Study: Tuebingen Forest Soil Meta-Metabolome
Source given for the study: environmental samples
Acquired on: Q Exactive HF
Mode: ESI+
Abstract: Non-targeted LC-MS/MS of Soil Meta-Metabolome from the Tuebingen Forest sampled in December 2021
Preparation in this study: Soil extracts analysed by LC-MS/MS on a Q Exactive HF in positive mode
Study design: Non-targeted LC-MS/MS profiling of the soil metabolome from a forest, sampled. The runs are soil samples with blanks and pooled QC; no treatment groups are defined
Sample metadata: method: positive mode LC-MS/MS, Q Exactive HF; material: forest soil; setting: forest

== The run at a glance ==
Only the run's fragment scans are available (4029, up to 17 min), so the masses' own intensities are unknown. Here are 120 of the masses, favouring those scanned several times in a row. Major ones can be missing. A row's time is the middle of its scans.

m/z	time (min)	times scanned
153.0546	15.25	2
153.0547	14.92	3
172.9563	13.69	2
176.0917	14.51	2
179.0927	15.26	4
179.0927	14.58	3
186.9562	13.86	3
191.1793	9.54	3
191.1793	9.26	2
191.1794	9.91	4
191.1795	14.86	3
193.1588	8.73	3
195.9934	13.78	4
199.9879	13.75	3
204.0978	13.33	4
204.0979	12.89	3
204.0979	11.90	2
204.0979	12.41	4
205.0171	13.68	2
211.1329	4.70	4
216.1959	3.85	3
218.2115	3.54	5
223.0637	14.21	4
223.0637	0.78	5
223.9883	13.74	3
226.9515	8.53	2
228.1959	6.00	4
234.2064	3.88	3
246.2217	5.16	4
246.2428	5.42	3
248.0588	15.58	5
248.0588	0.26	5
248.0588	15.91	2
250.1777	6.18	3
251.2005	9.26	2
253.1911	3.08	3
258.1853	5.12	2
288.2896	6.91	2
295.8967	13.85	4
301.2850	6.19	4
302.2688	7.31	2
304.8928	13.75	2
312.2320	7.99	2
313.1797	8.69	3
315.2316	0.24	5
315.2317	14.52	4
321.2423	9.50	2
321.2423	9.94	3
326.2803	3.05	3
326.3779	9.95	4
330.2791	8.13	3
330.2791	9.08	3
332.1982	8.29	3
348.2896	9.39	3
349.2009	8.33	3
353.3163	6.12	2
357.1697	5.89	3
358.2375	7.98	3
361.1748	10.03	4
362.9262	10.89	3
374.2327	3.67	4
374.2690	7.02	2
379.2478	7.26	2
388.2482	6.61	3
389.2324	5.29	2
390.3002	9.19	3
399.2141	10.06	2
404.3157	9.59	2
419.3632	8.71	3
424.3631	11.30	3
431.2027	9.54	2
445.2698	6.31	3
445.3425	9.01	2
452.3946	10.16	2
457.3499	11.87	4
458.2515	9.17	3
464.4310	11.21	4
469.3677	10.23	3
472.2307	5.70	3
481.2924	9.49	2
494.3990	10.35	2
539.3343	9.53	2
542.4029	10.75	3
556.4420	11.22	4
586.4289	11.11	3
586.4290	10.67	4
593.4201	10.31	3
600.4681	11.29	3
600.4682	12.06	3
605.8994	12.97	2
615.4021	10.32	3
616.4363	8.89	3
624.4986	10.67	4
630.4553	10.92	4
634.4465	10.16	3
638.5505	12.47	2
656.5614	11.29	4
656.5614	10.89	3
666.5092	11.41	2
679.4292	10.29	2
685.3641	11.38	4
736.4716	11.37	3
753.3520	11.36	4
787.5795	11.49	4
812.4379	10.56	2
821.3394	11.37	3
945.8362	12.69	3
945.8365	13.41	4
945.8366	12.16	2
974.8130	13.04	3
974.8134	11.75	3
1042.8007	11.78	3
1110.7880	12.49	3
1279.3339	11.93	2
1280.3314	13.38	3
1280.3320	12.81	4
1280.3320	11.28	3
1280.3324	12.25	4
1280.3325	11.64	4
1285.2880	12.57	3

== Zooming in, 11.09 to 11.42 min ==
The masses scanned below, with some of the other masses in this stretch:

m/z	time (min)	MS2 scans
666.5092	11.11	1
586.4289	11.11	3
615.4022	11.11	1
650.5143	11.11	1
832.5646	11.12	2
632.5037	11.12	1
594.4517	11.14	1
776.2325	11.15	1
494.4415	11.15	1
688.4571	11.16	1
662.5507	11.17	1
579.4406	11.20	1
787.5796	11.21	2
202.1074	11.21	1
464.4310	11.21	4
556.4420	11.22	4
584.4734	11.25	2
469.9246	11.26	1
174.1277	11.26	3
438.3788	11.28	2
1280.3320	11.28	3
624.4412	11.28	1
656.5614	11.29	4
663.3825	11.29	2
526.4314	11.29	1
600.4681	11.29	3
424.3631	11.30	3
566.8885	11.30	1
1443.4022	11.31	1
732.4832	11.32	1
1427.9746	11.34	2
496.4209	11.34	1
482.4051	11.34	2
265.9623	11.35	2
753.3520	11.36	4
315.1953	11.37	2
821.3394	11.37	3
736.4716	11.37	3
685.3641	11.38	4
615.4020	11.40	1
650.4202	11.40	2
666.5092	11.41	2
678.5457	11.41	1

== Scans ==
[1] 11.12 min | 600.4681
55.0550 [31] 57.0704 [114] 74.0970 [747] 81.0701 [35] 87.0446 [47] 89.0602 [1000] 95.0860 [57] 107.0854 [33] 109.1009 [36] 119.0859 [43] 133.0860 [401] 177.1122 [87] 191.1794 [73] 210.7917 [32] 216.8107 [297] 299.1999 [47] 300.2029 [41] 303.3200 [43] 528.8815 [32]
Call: Ion formula C30H66NO10+; adduct and structure open. Likely class: Organooxygen compounds.
Annotated peaks: m/z 57.0704 C4H9+ | m/z 87.0446 C4H7O2+ | m/z 89.0602 C4H9O2+ | m/z 95.0860 C7H11+ | m/z 119.0859 C9H11+ | m/z 177.1122 C8H17O4+ | m/z 191.1794 C14H23+

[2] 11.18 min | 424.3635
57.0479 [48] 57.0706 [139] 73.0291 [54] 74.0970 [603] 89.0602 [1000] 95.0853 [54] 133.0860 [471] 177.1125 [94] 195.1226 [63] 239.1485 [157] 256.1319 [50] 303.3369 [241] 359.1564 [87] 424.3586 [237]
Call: Ion formula C22H50NO6+; adduct and structure open. Likely class: Organooxygen compounds.
Annotated peaks: m/z 57.0706 C4H9+ | m/z 73.0291 C3H5O2+ | m/z 95.0853 C7H11+ | m/z 195.1226 C8H19O5+

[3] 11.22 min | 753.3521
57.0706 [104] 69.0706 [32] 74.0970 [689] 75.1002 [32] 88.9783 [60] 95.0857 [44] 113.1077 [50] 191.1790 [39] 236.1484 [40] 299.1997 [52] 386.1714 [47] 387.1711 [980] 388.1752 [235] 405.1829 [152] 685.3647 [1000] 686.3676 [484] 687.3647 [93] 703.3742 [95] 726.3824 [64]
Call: Low-mass fragments fit 113.1077 C6H13N2+, 74.0970 C4H12N+.

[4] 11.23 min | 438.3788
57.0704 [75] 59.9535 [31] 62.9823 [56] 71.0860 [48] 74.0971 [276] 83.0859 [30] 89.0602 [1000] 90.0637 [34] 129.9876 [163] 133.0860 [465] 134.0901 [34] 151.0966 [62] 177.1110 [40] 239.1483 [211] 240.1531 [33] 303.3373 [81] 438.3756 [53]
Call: Ion formula C23H52NO6+; adduct and structure open.
Annotated peaks: m/z 57.0704 C4H9+ | m/z 71.0860 C5H11+ | m/z 151.0966 C6H15O4+ | m/z 438.3756 C23H52NO6+ precursor

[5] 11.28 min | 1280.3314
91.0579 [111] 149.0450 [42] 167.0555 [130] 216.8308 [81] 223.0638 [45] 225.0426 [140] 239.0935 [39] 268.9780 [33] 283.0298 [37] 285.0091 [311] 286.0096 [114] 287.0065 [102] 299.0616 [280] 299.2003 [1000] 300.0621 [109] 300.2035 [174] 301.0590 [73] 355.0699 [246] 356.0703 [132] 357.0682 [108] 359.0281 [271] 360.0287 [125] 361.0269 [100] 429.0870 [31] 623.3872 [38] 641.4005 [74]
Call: Reads as siloxane background ion.

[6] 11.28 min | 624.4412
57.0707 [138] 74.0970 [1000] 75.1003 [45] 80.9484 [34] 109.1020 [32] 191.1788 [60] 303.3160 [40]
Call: Formula candidates: C42H58NO3+ 0.09. Low-mass fragments fit 74.0970 C4H12N+.

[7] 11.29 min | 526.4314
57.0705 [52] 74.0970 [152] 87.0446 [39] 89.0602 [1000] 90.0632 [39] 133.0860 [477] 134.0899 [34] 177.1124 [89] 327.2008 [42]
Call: Best ion formula, uncertain: C27H60NO8+.
Annotated peaks: m/z 57.0705 C4H9+
Chance of each structure for C27H56O8 [M+NH4]+: CCCCCCCCCCCCCOCCOCCOCCOCCOCCOCCOCCO (0.24) | CC(C)CCCCCCCCCCOCCOCCOCCOCCOCCOCCOCCO (0.03) | CCCCCCCCCCCC(C)OCCOCCOCCOCCOCCOCCOCCO (in silico) (0.03) | not listed (0.70)

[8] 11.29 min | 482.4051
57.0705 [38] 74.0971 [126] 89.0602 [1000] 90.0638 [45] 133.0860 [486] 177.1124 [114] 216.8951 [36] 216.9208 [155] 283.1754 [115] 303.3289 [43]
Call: Ion C25H56NO7+, likely [M+NH4]+ of C25H52O7; structure open.
Annotated peaks: m/z 283.1754 C12H27O7+
Chance of each structure for C25H52O7 [M+NH4]+: CCCCCCCCCCCCCOCCOCCOCCOCCOCCOCCO (0.21) | CCCCCCCCCCCC(C)OCCOCCOCCOCCOCCOCCO (in silico) (0.12) | CC(C)CCCCCCCCCCOCCOCCOCCOCCOCCOCCO (0.03) | not listed (0.64)

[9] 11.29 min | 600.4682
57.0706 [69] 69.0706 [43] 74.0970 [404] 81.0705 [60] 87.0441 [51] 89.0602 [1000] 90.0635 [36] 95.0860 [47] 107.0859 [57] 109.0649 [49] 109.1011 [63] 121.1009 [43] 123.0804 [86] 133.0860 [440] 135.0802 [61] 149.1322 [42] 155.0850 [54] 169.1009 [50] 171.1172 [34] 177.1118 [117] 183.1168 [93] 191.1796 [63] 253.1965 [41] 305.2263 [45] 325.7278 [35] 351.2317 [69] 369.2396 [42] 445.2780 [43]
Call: Ion formula C30H66NO10+; adduct and structure open. Likely class: Organooxygen compounds.
Annotated peaks: m/z 57.0706 C4H9+ | m/z 69.0706 C5H9+ | m/z 81.0705 C6H9+ | m/z 87.0441 C4H7O2+ | m/z 89.0602 C4H9O2+ | m/z 95.0860 C7H11+ | m/z 107.0859 C8H11+ | m/z 109.0649 C7H9O+ | m/z 109.1011 C8H13+ | m/z 123.0804 C8H11O+ | m/z 135.0802 C9H11O+ | m/z 149.1322 C11H17+ | m/z 155.0850 C12H11+ | m/z 169.1009 C13H13+ | m/z 177.1118 C8H17O4+ | m/z 183.1168 C14H15+ | m/z 191.1796 C14H23+ | m/z 253.1965 C19H25+ | m/z 305.2263 C23H29+

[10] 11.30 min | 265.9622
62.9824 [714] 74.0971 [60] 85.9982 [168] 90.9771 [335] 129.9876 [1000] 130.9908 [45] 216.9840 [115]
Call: Reads as inorganic or metal-containing ion.

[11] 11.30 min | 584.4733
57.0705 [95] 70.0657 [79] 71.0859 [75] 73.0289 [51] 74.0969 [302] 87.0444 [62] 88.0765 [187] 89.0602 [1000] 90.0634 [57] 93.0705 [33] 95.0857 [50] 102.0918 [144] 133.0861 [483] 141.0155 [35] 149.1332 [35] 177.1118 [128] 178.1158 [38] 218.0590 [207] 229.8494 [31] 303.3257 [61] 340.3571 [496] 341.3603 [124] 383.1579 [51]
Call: Ion formula C30H66NO9+; adduct and structure open.
Annotated peaks: m/z 57.0705 C4H9+ | m/z 71.0859 C5H11+ | m/z 73.0289 C3H5O2+ | m/z 87.0444 C4H7O2+ | m/z 89.0602 C4H9O2+ | m/z 95.0857 C7H11+ | m/z 177.1118 C8H17O4+

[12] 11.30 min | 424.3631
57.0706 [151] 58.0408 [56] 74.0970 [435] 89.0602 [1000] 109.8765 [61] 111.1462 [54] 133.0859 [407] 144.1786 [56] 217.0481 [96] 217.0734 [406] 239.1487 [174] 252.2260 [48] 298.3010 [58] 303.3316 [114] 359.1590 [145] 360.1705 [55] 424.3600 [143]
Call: Ion formula C22H50NO6+; adduct and structure open. Likely class: Organooxygen compounds.
Annotated peaks: m/z 57.0706 C4H9+ | m/z 239.1487 C10H23O6+ | m/z 424.3600 C22H50NO6+ precursor

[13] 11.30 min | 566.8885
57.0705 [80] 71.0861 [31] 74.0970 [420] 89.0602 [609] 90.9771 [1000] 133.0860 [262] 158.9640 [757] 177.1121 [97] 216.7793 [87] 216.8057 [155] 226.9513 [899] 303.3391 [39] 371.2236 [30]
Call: Reads as salt cluster ion.

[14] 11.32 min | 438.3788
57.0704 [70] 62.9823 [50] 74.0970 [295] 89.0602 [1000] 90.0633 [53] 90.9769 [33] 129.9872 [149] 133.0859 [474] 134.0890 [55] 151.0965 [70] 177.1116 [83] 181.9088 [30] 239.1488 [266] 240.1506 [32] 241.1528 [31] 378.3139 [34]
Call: Ion formula C23H52NO6+; adduct and structure open. Likely class: Organooxygen compounds.
Annotated peaks: m/z 57.0704 C4H9+ | m/z 151.0965 C6H15O4+ | m/z 239.1488 C10H23O6+

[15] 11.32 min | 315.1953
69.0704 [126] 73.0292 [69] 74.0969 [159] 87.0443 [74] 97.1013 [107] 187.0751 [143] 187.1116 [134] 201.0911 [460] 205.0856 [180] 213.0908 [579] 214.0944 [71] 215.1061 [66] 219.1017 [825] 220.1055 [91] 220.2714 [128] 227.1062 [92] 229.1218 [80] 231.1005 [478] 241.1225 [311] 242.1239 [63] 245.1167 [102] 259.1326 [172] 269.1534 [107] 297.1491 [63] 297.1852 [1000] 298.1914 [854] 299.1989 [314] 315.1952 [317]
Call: Ion formula C20H27O3+; adduct and structure open.
Annotated peaks: m/z 69.0704 C5H9+ | m/z 73.0292 C3H5O2+ | m/z 87.0443 C4H7O2+ | m/z 97.1013 C7H13+ | m/z 187.0751 C12H11O2+ | m/z 187.1116 C13H15O+ | m/z 201.0911 C13H13O2+ | m/z 205.0856 C12H13O3+ | m/z 213.0908 C14H13O2+ | m/z 219.1017 C13H15O3+ | m/z 241.1225 C16H17O2+ | m/z 259.1326 C16H19O3+ | m/z 269.1534 C18H21O2+ | m/z 297.1852 C20H25O2+ | m/z 315.1952 C20H27O3+ precursor

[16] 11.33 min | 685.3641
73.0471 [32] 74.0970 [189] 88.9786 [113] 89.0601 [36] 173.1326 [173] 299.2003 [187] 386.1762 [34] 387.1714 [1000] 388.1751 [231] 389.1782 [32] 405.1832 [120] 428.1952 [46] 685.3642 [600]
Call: Low-mass fragments fit 173.1326 C13H17+, 74.0970 C4H12N+.

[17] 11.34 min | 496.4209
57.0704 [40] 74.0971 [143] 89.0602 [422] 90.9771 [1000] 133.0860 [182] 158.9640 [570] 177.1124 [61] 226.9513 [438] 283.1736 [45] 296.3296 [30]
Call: Best ion formula, uncertain: C26H58NO7+. Some main peaks are unassigned, so the spectrum may be mixed.

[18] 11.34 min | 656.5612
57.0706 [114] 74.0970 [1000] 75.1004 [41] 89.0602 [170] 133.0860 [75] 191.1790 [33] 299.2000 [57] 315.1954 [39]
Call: Formula candidates: C42H74NO4+ 0.87. Low-mass fragments fit 89.0602 C4H9O2+, 74.0970 C4H12N+.

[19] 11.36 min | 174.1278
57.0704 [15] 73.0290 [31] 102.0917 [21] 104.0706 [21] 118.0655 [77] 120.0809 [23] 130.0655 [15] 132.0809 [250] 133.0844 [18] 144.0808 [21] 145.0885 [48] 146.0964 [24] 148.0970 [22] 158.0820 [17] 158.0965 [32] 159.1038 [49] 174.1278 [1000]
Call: [M+H]+ of C12H15N, probably 2,2,4-Trimethyl-1,2-dihydroquinoline, CC1=CC(C)(C)Nc2ccccc21. Likely class: Quinolines and derivatives.
Annotated peaks: m/z 57.0704 C4H9+ | m/z 118.0655 C8H8N+ | m/z 120.0809 C8H10N+ | m/z 130.0655 C9H8N+ | m/z 132.0809 C9H10N+ | m/z 144.0808 C10H10N+ | m/z 145.0885 C10H11N+• | m/z 146.0964 C10H12N+ | m/z 158.0965 C11H12N+ | m/z 159.1038 C11H13N+• | m/z 174.1278 C12H16N+ precursor
Chance of each structure for C12H15N [M+H]+: 2,2,4-Trimethyl-1,2-dihydroquinoline, CC1=CC(C)(C)Nc2ccccc21 (0.84) | not listed (0.16)

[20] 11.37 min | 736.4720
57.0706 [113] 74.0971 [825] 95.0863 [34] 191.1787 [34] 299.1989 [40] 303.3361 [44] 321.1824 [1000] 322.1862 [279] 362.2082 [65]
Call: Formula candidates: C37H67N3NaO10+ 0.10. Low-mass fragments fit 74.0971 C4H12N+.

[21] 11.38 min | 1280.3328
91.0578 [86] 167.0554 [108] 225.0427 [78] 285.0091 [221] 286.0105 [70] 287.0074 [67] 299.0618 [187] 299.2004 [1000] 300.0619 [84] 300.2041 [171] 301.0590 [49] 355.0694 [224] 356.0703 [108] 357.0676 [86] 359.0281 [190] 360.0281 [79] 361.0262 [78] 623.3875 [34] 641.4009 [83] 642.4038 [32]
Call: Reads as siloxane background ion.

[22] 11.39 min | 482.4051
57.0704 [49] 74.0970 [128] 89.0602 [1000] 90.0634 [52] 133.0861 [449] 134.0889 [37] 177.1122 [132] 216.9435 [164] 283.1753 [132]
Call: Ion C25H56NO7+, likely [M+NH4]+ of C25H52O7; structure open. Likely class: Organooxygen compounds.
Annotated peaks: m/z 57.0704 C4H9+ | m/z 283.1753 C12H27O7+
Chance of each structure for C25H52O7 [M+NH4]+: CCCCCCCCCCCCCOCCOCCOCCOCCOCCOCCO (0.28) | CCCCCCCCCCCC(C)OCCOCCOCCOCCOCCOCCO (in silico) (0.06) | not listed (0.66)

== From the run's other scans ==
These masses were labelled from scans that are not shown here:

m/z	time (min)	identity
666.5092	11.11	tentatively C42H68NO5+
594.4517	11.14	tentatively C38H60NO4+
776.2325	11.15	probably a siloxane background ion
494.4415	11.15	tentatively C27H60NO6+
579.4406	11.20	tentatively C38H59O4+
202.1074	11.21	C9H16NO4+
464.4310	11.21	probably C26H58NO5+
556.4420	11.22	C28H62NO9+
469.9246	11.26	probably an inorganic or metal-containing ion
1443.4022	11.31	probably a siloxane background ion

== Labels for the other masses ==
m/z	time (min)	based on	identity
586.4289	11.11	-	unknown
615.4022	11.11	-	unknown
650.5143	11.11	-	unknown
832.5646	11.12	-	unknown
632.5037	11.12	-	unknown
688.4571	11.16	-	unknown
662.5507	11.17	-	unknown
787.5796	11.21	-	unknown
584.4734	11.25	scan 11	C30H66NO9+
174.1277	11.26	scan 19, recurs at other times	likely 2,2,4-Trimethyl-1,2-dihydroquinoline, C12H15N [M+H]+, usually a lab contaminant (perhaps background, or a peak's tail)
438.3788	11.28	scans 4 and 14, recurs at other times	C23H52NO6+ (perhaps background, or a peak's tail)
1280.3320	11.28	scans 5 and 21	probably a siloxane background ion
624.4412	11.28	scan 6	unknown
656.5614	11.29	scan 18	unknown
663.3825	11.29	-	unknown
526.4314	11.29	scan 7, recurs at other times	tentatively C27H60NO8+ (perhaps background, or a peak's tail)
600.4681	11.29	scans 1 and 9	C30H66NO10+
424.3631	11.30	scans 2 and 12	C22H50NO6+
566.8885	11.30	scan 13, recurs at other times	probably a salt cluster ion (perhaps background, or a peak's tail)
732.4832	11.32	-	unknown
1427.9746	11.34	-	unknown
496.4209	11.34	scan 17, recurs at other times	tentatively C26H58NO7+ (the spectrum may be mixed) (perhaps background, or a peak's tail)
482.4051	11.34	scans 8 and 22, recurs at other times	probably C25H52O7 [M+NH4]+ (perhaps background, or a peak's tail)
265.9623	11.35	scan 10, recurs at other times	probably an inorganic or metal-containing ion (perhaps background, or a peak's tail)
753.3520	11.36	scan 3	unknown
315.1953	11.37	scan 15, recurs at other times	C20H27O3+ (perhaps background, or a peak's tail)
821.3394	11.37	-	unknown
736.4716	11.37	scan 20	unknown
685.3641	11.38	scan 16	unknown
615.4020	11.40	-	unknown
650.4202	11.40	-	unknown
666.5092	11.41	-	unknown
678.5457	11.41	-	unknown